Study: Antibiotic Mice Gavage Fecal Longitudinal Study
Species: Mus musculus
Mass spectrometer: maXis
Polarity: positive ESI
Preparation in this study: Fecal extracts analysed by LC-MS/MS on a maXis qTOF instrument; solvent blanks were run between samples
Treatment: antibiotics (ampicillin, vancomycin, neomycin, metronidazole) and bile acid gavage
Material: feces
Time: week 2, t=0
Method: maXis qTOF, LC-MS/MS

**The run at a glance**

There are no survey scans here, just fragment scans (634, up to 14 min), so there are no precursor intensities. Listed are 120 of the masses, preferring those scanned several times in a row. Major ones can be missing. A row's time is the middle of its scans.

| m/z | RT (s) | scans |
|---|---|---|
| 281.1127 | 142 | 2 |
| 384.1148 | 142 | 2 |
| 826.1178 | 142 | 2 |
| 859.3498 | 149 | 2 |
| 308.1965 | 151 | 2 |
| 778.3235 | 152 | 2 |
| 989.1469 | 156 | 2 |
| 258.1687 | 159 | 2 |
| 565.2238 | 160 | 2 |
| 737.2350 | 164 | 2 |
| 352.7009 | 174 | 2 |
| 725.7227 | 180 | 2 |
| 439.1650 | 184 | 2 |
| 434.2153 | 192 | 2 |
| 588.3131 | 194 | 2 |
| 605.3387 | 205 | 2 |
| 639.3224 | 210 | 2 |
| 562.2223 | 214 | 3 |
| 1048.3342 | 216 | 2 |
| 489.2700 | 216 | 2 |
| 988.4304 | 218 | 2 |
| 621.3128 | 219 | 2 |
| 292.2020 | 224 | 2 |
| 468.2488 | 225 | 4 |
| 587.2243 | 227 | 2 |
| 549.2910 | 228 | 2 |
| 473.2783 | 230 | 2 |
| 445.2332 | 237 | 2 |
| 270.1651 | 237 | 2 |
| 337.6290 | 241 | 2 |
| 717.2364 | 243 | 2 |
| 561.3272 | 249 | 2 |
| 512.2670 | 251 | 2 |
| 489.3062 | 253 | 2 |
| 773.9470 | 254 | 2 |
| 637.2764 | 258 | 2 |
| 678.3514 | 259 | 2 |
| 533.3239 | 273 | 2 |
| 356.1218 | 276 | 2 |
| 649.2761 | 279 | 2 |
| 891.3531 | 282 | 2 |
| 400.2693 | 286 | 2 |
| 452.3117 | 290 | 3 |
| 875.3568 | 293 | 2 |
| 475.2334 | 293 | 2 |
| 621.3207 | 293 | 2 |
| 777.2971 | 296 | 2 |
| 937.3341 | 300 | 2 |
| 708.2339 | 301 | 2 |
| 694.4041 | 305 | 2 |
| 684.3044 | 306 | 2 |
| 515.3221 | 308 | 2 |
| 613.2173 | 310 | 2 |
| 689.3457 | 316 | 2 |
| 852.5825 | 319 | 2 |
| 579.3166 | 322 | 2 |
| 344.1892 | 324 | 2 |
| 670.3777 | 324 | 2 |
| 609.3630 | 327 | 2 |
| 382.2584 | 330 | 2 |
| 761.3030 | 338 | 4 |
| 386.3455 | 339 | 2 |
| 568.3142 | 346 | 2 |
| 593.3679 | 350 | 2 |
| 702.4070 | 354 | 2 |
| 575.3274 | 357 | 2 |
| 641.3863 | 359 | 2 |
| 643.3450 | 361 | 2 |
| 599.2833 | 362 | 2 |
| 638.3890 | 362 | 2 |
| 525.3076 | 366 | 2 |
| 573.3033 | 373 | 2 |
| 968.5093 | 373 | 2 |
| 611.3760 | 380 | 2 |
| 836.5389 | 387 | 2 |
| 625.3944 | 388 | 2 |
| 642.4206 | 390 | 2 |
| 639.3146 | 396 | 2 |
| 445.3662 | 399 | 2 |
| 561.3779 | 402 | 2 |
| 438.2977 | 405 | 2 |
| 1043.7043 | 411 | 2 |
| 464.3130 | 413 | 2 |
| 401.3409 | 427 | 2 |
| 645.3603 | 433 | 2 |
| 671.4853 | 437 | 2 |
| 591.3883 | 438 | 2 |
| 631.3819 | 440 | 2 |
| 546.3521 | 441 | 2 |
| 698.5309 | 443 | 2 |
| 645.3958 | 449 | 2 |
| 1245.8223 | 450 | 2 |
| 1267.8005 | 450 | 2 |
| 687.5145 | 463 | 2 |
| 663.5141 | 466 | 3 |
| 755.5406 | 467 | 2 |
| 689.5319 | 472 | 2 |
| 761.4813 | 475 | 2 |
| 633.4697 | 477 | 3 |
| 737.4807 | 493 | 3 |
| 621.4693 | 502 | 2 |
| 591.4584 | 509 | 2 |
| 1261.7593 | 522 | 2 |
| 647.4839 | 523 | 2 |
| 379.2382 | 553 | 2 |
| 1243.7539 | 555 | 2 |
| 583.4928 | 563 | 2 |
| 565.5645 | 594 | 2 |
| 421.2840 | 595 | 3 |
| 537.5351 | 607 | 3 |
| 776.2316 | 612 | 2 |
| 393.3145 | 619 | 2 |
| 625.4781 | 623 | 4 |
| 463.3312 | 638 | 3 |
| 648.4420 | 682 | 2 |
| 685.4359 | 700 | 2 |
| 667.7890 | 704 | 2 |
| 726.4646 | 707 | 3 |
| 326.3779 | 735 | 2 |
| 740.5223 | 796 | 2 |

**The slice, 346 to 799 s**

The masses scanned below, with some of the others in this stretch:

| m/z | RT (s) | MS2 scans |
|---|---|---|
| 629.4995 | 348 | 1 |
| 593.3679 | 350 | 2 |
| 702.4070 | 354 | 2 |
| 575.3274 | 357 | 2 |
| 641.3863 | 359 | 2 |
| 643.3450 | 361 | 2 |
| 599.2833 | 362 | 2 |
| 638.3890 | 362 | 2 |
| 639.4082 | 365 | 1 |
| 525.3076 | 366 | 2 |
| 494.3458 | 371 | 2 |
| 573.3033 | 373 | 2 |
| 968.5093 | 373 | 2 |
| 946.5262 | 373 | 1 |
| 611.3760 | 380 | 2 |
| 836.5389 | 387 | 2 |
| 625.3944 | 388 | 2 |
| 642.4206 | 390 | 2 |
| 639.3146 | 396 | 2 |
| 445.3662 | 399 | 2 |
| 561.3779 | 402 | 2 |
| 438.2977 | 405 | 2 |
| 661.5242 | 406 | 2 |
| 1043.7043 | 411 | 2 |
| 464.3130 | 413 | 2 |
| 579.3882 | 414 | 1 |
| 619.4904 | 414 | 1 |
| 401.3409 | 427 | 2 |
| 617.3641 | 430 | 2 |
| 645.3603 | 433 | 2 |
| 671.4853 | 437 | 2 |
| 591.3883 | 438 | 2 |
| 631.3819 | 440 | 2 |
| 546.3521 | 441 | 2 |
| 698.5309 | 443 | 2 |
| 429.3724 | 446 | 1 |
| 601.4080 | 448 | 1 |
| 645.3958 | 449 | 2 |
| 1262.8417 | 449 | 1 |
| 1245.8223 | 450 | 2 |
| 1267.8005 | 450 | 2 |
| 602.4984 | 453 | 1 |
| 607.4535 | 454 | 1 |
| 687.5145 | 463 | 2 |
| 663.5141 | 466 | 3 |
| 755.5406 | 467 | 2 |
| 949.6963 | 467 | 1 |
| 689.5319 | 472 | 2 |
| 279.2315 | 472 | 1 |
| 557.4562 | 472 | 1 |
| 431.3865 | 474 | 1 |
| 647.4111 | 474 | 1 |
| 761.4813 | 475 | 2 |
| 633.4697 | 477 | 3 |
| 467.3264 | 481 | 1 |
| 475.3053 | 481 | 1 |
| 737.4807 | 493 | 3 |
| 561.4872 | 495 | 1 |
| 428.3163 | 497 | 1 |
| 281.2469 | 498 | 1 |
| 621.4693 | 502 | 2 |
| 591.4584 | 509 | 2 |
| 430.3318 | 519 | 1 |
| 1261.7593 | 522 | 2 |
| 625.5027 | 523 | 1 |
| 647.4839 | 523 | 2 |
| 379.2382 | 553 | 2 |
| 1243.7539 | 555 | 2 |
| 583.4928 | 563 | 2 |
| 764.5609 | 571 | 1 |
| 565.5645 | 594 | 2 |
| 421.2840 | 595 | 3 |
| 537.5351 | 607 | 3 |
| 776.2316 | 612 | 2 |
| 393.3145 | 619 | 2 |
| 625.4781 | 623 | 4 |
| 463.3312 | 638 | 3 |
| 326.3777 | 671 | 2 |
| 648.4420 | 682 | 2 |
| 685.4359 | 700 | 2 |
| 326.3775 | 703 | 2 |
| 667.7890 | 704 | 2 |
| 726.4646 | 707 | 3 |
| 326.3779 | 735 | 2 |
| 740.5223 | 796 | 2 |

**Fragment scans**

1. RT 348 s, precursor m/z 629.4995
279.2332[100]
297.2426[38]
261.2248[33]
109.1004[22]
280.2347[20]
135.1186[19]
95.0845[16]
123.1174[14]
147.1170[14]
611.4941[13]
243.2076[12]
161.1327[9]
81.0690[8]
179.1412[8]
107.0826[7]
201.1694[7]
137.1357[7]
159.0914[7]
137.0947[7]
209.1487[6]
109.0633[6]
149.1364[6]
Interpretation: Fragments with one fitting formula: 161.1327 C12H17+, 159.0914 C10H11N2+, 147.1170 C11H15+, 123.1174 C9H15+, 109.1004 C8H13+.

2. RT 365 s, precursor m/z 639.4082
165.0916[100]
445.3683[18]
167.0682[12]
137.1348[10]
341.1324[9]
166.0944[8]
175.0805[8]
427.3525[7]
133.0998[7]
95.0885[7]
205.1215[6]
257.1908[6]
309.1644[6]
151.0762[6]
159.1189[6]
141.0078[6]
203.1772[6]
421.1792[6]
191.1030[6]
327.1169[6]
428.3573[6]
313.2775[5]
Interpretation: The ion is C35H59O10+.
Peak assignments: 151.0762 C9H11O2+; 165.0916 C10H13O2+; 205.1215 C13H17O2+; 257.1908 C18H25O+; 309.1644 C24H21+; 445.3683 C29H49O3+

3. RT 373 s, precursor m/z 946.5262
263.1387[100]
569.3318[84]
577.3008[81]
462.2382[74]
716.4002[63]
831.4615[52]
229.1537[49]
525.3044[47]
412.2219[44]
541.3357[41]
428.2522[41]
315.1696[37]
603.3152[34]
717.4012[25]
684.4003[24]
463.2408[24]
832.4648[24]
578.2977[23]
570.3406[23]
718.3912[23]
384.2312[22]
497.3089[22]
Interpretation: Not annotated.

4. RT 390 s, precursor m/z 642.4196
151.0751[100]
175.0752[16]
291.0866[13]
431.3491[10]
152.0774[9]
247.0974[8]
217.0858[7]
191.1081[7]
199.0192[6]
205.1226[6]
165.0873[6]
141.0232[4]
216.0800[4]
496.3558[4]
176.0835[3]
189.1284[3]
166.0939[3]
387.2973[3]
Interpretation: Ion C34H60NO10+, likely [M+NH4]+ of C34H56O10; structure open. Class: Prenol lipids.
Peak assignments: 151.0751 C9H11O2+; 175.0752 C11H11O2+; 205.1226 C13H17O2+; 217.0858 C13H13O3+; 247.0974 C14H15O4+; 291.0866 C15H15O6+

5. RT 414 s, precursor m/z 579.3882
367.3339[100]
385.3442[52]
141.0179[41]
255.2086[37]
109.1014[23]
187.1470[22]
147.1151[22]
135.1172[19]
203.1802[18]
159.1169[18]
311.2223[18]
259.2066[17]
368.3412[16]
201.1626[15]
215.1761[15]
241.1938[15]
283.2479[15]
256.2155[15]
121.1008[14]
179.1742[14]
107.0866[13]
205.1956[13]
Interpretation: The ion is C33H55O8+. Class: Steroids and steroid derivatives.
Peak assignments: 109.1014 C8H13+; 121.1008 C9H13+; 135.1172 C10H15+; 141.0179 C6H5O4+; 159.1169 C12H15+; 187.1470 C14H19+; 201.1626 C15H21+; 203.1802 C15H23+; 205.1956 C15H25+; 241.1938 C18H25+; 259.2066 C18H27O+; 311.2223 C18H31O4+; 367.3339 C27H43+; 385.3442 C27H45O+

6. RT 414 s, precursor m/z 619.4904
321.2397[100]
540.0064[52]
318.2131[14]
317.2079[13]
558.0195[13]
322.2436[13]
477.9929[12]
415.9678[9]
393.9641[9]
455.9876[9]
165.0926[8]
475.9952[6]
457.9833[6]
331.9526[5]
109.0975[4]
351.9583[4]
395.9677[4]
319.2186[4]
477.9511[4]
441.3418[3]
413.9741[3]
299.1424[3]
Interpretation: The ion is C36H68NaO6+.
Peak assignments: 317.2079 C18H30NaO3+; 321.2397 C18H34NaO3+

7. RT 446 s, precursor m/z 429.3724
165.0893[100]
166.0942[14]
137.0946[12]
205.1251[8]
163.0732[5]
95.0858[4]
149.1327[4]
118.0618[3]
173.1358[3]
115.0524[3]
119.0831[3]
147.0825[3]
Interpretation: Ion formula probably C29H49O2+. A better scan would help confirm this. Some main peaks are unassigned, so the spectrum may be mixed.

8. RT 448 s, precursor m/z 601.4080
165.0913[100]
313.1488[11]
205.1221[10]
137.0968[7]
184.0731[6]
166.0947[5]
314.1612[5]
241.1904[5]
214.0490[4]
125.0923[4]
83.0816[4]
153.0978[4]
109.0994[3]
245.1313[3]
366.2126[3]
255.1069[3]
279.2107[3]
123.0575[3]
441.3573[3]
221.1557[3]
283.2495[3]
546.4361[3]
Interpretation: Ion formula probably C36H57O7+.
Peak assignments: 137.0968 C9H13O+; 165.0913 C10H13O2+; 205.1221 C13H17O2+

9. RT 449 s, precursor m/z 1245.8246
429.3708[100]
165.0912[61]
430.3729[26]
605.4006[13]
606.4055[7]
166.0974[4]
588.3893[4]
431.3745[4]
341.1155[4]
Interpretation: Ion formula probably C70H117O18+.
Peak assignments: 165.0912 C10H13O2+; 429.3708 C29H49O2+

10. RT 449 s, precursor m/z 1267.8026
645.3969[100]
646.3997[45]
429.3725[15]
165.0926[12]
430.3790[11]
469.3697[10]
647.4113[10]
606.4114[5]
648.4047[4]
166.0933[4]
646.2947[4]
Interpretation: Ion formula probably C70H116NaO18+. Some main peaks are unassigned, so the spectrum may be mixed.

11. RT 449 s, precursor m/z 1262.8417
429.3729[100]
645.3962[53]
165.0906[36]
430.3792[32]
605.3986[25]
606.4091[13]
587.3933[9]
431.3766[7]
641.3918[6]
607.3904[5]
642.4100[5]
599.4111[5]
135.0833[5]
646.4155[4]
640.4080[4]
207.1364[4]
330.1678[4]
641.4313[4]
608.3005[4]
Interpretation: Ion C70H120NO18+, likely [2M+NH4]+ of C35H58O9; structure open. This ion alone may not settle the call.
Peak assignments: 165.0906 C10H13O2+; 429.3729 C29H49O2+

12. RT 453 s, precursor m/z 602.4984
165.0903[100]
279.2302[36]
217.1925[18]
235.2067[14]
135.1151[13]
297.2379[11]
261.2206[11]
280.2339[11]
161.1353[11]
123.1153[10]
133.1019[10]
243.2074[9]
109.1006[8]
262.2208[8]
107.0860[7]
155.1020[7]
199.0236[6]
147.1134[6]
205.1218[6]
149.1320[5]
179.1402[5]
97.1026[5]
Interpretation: Ion formula probably C34H68NO7+.
Peak assignments: 107.0860 C8H11+; 109.1006 C8H13+; 133.1019 C10H13+; 149.1320 C11H17+; 165.0903 C10H13O2+; 205.1218 C13H17O2+; 235.2067 C16H27O+; 261.2206 C18H29O+; 279.2302 C18H31O2+

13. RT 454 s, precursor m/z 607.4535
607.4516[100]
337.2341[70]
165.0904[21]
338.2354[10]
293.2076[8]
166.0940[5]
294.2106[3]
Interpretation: Ion formula probably C34H64NaO7+.
Peak assignments: 165.0904 C10H13O2+; 293.2076 C16H30NaO3+; 337.2341 C18H34NaO4+; 607.4516 C34H64NaO7+ precursor

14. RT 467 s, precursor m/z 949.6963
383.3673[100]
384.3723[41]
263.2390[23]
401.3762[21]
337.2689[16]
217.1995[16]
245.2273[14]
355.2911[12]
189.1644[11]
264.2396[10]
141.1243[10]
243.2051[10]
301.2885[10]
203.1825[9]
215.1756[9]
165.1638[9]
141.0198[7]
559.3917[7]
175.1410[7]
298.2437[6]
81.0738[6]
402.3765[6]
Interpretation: Fragments with one fitting formula: 165.1638 C12H21+.

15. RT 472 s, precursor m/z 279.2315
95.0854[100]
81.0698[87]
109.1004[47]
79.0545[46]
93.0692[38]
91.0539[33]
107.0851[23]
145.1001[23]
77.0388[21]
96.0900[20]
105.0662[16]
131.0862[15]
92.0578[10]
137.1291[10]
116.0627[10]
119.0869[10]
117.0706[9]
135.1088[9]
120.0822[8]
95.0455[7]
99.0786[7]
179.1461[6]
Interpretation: Probably FA 18:3, C18H30O2, as [M+H]+.
Peak assignments: 77.0388 C6H5+; 79.0545 C6H7+; 81.0698 C6H9+; 91.0539 C7H7+; 93.0692 C7H9+; 95.0854 C7H11+; 107.0851 C8H11+; 109.1004 C8H13+; 117.0706 C9H9+; 131.0862 C10H11+

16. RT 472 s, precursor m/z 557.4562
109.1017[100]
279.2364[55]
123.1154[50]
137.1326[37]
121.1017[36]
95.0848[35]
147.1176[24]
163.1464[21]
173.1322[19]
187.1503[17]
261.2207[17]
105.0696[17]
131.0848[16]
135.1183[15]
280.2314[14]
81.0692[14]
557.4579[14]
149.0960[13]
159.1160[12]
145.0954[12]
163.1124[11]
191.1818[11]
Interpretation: Appears at about the same time as scan 15, and together they fit one molecule, C18H30O2, as [M+H]+ there and [2M+H]+ here. That would make the ion C36H61O4+.
Peak assignments: 81.0692 C6H9+; 95.0848 C7H11+; 105.0696 C8H9+; 109.1017 C8H13+; 121.1017 C9H13+; 131.0848 C10H11+; 137.1326 C10H17+; 147.1176 C11H15+; 149.0960 C10H13O+; 159.1160 C12H15+; 163.1124 C11H15O+; 173.1322 C13H17+; 261.2207 C18H29O+; 557.4579 C36H61O4+ precursor

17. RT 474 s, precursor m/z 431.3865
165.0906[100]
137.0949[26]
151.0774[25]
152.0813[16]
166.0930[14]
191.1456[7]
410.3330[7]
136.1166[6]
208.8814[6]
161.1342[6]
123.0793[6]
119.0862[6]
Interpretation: Likely alpha-Tocopherol, Cc1c(C)c2c(c(C)c1O)CCC(C)(CCCC(C)CCCC(C)CCCC(C)C)O2 or a close isomer (C29H50O2, [M+H]+). Class: Prenol lipids. A better scan would help confirm this.
Peak assignments: 119.0862 C9H11+; 165.0906 C10H13O2+
Candidates for C29H50O2 [M+H]+, with the chance of each: alpha-Tocopherol, Cc1c(C)c2c(c(C)c1O)CCC(C)(CCCC(C)CCCC(C)CCCC(C)C)O2: 0.19; none of these: 0.81

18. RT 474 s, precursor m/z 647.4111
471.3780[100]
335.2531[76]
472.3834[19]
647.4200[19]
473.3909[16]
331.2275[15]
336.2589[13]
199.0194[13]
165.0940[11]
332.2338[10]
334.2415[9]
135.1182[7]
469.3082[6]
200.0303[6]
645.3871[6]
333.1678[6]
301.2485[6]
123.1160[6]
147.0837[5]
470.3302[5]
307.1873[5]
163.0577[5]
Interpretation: Ion formula probably C35H60NaO9+. A better scan would help confirm this.

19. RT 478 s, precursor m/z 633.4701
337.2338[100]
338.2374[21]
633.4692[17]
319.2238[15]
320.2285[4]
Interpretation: Ion C36H66NaO7+, likely [M+Na]+ of C36H66O7; structure open.
Peak assignments: 319.2238 C18H32NaO3+; 337.2338 C18H34NaO4+; 633.4692 C36H66NaO7+ precursor
Candidates for C36H66O7 [M+Na]+, with the chance of each: CCCCCC=CCC(O)C(O)CCCCCCCC(=O)OC(CCCCCCCC(=O)O)C(O)CC=CCCCCC (in silico): 0.06; CCCCCC=CCC(O)C(O)CCCCCCCC(=O)OC(CC=CCCCCC)C(O)CCCCCCCC(=O)O (in silico): 0.03; CCCCCCC(O)CC=CCCCCCCC(O)C(=O)OC(CCCCCCC=CCC(O)CCCCCC)C(=O)O (in silico): 0.03; none of these: 0.88

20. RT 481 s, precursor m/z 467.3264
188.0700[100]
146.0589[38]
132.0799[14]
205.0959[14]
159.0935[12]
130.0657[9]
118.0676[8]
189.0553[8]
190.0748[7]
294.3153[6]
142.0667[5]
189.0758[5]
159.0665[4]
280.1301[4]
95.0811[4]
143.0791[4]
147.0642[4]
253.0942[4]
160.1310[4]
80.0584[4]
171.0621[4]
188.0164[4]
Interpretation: The ion is C29H43N2O3+. Class: Carboxylic acids and derivatives. A better scan would help confirm this.
Peak assignments: 130.0657 C9H8N+; 132.0799 C9H10N+; 188.0700 C11H10NO2+; 189.0553 C11H9O3+; 205.0959 C11H13N2O2+

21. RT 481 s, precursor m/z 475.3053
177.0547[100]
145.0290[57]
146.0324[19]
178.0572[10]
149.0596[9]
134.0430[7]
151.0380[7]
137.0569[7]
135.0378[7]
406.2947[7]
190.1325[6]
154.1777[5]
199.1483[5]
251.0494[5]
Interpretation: [M+H]+ of C28H42O6; a weak lead is COc1cc(C=CC(=O)OCCCCCCCCC=CCCCCCCCC(=O)O)ccc1O or something close to it.
Peak assignments: 145.0290 C9H5O2+; 149.0596 C9H9O2+; 151.0380 C8H7O3+; 177.0547 C10H9O3+; 199.1483 C15H19+
Candidates for C28H42O6 [M+H]+, with the chance of each: COc1cc(C=CC(=O)OCCCCCCCCC=CCCCCCCCC(=O)O)ccc1O: 0.20; COC(=O)C=CCCCCCCCCCCCCCCOC(=O)C=Cc1ccc(O)c(OC)c1: 0.16; CCCCCCC(CC=CCCCCCCCC(=O)O)OC(=O)C=Cc1ccc(O)c(OC)c1: 0.03; none of these: 0.61

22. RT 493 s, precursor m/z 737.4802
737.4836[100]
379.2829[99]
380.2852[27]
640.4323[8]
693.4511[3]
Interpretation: Ion C40H66N4NaO7+, likely [M+Na]+ of C40H66N4O7; structure open. Class: Polypeptides. This ion alone may not settle the call.

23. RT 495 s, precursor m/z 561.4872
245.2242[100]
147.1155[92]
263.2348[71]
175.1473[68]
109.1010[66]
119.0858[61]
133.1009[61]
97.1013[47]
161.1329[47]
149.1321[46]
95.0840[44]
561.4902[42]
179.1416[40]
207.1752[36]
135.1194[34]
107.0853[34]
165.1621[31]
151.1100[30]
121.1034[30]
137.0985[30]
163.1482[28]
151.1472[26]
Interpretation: The ion is C36H65O4+. Class: Fatty Acyls.
Peak assignments: 97.1013 C7H13+; 107.0853 C8H11+; 109.1010 C8H13+; 119.0858 C9H11+; 133.1009 C10H13+; 149.1321 C11H17+; 151.1472 C11H19+; 161.1329 C12H17+; 163.1482 C12H19+; 175.1473 C13H19+; 207.1752 C14H23O+; 561.4902 C36H65O4+ precursor

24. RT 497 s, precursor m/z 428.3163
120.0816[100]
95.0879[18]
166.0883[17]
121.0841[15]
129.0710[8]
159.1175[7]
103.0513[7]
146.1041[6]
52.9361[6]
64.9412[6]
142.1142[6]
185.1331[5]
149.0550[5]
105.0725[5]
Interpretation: Ion C27H42NO3+, likely [M+H]+ of C27H41NO3; structure open. Class: Carboxylic acids and derivatives. A better scan would help confirm this.
Peak assignments: 120.0816 C8H10N+; 159.1175 C12H15+; 185.1331 C14H17+

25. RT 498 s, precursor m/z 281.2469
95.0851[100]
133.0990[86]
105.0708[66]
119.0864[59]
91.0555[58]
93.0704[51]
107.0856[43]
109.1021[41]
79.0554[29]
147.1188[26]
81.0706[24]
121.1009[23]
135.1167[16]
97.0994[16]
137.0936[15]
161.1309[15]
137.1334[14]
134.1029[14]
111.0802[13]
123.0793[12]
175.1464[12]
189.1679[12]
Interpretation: Tentatively the lipid FA 18:1;O (C18H34O3, [M+H-H2O]+).
Peak assignments: 81.0706 C6H9+; 93.0704 C7H9+; 95.0851 C7H11+; 105.0708 C8H9+; 107.0856 C8H11+; 109.1021 C8H13+; 111.0802 C7H11O+; 119.0864 C9H11+; 121.1009 C9H13+; 135.1167 C10H15+; 137.1334 C10H17+

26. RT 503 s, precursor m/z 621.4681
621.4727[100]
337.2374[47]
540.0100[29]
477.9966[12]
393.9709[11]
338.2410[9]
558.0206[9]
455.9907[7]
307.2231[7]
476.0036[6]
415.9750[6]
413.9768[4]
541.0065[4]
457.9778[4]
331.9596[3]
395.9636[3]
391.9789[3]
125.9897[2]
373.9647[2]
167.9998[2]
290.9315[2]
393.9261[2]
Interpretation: Ion formula probably C35H66NaO7+. A better scan would help confirm this.

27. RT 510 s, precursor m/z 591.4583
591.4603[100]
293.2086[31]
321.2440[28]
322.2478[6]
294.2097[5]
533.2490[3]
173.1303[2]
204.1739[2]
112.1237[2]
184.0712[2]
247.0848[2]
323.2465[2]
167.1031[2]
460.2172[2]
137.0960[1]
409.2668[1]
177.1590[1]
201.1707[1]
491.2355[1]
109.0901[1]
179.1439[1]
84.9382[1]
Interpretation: Ion formula probably C34H64NaO6+. A better scan would help confirm this.
Peak assignments: 137.0960 C9H13O+; 179.1439 C12H19O+; 293.2086 C16H30NaO3+; 321.2440 C20H33O3+; 591.4603 C34H64NaO6+ precursor

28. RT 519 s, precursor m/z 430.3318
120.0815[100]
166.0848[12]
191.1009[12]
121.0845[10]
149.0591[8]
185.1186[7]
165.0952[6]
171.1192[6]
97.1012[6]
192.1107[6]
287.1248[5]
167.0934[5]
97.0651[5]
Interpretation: Ion C27H44NO3+, likely [M+H]+ of C27H43NO3; structure open. Class: Carboxylic acids and derivatives. A better scan would help confirm this.
Peak assignments: 97.0651 C6H9O+; 97.1012 C7H13+; 120.0815 C8H10N+; 149.0591 C9H9O2+

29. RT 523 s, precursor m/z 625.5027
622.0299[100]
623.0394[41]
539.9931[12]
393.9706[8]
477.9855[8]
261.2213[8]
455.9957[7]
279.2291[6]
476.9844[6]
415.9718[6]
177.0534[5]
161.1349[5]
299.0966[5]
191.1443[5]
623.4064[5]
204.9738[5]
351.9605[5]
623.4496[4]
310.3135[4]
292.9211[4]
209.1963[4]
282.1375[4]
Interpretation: Ion formula probably C37H69O7+. This ion alone may not settle the call. Some main peaks are unassigned, so the spectrum may be mixed.

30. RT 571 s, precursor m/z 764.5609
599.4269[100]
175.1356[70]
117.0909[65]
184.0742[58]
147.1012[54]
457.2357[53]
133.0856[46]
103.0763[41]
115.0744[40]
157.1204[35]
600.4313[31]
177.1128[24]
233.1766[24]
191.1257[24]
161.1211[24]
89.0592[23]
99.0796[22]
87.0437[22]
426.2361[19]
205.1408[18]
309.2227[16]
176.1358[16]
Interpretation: ether phosphatidylcholine; PC O-36:6; C44H78NO7P; [M+H]+.
Peak assignments: 87.0437 C4H7O2+; 99.0796 C6H11O+; 103.0763 C5H11O2+; 115.0744 C6H11O2+; 117.0909 C6H13O2+; 147.1012 C7H15O3+; 175.1356 C12H17N+•; 184.0742 C5H15NO4P+; 233.1766 C15H23NO+•; 309.2227 C22H29O+; 457.2357 C23H38O7P+

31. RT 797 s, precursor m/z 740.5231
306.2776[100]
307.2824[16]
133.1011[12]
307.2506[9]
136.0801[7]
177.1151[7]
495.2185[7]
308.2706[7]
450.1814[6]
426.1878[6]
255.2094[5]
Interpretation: Likely LNAPE 18:2/N-18:2, CCCCCC=CCC=CCCCCCCCC(=O)NCCOP(=O)(O)OCC(O)COC(=O)CCCCCCCC=CCC=CCCCCC or a close isomer (C41H74NO8P, [M+H]+). Class: Glycerophospholipids.
Peak assignments: 133.1011 C10H13+; 255.2094 C19H27+; 306.2776 C20H36NO+
Candidates for C41H74NO8P [M+H]+, with the chance of each: LNAPE 18:2/N-18:2, CCCCCC=CCC=CCCCCCCCC(=O)NCCOP(=O)(O)OCC(O)COC(=O)CCCCCCCC=CCC=CCCCCC: 0.44; CCCCCC=CCC=CCCCCCCCC(=O)NCCOP(=O)(O)OCC(O)COC(=O)CCCCCCCC=CC=CCCCCCC: 0.16; none of these: 0.40

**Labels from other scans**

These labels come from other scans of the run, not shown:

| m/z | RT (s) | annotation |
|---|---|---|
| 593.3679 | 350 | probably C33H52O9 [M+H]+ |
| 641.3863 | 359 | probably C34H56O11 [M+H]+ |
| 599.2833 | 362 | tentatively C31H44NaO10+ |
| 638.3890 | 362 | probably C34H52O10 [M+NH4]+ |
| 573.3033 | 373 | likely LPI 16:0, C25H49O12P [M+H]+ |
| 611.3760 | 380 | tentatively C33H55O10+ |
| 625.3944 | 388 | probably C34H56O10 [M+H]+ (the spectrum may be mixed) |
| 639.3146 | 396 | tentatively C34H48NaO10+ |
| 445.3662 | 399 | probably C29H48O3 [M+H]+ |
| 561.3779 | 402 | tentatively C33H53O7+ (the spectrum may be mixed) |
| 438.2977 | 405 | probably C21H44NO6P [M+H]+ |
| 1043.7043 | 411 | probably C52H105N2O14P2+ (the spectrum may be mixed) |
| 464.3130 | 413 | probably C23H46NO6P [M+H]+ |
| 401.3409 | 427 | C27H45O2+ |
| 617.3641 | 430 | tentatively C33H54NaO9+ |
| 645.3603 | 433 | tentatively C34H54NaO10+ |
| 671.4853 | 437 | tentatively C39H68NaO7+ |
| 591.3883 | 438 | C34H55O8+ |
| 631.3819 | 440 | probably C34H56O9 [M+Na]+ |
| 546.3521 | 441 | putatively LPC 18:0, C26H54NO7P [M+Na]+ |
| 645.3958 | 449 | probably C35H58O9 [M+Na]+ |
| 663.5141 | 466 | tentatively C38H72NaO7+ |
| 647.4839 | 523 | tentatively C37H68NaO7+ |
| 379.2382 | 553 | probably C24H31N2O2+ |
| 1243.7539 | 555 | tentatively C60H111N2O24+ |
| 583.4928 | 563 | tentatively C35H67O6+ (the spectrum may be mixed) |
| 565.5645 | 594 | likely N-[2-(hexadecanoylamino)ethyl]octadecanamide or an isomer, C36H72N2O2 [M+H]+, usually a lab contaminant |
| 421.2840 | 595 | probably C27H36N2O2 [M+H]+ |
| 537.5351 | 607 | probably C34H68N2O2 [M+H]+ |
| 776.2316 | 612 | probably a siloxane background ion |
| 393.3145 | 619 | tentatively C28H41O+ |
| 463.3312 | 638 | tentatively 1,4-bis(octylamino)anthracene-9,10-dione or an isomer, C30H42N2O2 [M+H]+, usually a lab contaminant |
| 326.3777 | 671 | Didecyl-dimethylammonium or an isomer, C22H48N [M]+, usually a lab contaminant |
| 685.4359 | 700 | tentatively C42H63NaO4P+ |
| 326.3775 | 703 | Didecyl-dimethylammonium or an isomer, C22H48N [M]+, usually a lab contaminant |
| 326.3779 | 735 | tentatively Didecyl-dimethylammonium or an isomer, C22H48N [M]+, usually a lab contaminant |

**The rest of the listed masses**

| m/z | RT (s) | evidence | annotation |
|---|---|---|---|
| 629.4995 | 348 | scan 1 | unlabelled |
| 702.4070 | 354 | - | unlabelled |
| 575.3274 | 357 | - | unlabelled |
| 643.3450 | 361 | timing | probably [M+Na]+ of the molecule that gives 638.3890 (C34H52O10) |
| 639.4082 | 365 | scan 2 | C35H59O10+ |
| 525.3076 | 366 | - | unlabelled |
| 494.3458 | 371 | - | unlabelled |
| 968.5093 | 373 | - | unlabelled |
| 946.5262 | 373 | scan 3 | unlabelled |
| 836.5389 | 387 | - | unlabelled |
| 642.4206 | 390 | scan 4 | probably C34H56O10 [M+NH4]+ |
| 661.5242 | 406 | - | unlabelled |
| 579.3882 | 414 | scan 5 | C33H55O8+ |
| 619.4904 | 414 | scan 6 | C36H68NaO6+ |
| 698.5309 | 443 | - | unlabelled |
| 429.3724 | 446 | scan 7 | tentatively C29H49O2+ (the spectrum may be mixed) |
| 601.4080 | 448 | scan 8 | tentatively C36H57O7+ |
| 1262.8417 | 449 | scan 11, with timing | probably [2M+NH4]+ of the molecule that gives 645.3958 (C35H58O9) |
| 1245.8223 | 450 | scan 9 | tentatively C70H117O18+ |
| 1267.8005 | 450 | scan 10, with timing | probably [2M+Na]+ of the molecule that gives 645.3958 (C35H58O9) |
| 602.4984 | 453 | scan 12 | tentatively C34H68NO7+ |
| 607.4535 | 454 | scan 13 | tentatively C34H64NaO7+ |
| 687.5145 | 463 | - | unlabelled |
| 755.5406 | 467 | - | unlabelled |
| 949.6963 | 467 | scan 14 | unlabelled |
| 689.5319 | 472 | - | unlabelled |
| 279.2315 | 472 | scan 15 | likely FA 18:3, C18H30O2 [M+H]+ |
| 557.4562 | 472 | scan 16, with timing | probably [2M+H]+ of the molecule that gives 279.2315 (likely FA 18:3) |
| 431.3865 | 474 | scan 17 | likely alpha-Tocopherol or an isomer, C29H50O2 [M+H]+ |
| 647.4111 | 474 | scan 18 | tentatively C35H60NaO9+ |
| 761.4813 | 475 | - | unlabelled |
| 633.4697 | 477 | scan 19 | probably C36H66O7 [M+Na]+ |
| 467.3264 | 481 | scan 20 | probably C29H43N2O3+ |
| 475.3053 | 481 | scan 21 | tentatively COc1cc(C=CC(=O)OCCCCCCCCC=CCCCCCCCC(=O)O)ccc1O or an isomer, C28H42O6 [M+H]+ |
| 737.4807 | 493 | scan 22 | probably C40H66N4O7 [M+Na]+ |
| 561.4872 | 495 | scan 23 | C36H65O4+ |
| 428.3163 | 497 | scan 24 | probably C27H41NO3 [M+H]+ |
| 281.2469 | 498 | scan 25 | tentatively FA 18:1;O, C18H34O3 [M+H-H2O]+ |
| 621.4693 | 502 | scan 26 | tentatively C35H66NaO7+ |
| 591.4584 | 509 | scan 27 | tentatively C34H64NaO6+ |
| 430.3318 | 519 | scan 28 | probably C27H43NO3 [M+H]+ |
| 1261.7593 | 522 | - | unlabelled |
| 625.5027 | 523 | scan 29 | tentatively C37H69O7+ (the spectrum may be mixed) |
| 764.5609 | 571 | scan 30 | PC O-36:6, C44H78NO7P [M+H]+ |
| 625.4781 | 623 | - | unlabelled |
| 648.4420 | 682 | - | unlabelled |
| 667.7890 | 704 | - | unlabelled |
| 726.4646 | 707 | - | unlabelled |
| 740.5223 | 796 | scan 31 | likely LNAPE 18:2/N-18:2 or an isomer, C41H74NO8P [M+H]+ |

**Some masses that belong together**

- At 362 s, 2 masses probably come from one molecule, C34H52O10: 638.3890 [M+NH4]+ and 643.3450 [M+Na]+.
- At 449 s, 3 masses probably come from one molecule, C35H58O9: 645.3958 [M+Na]+, 1267.8005 [2M+Na]+ and 1262.8417 [2M+NH4]+.
- At 472 s, 2 masses probably come from one molecule, likely FA 18:3 (C18H30O2): 279.2315 [M+H]+ and 557.4562 [2M+H]+.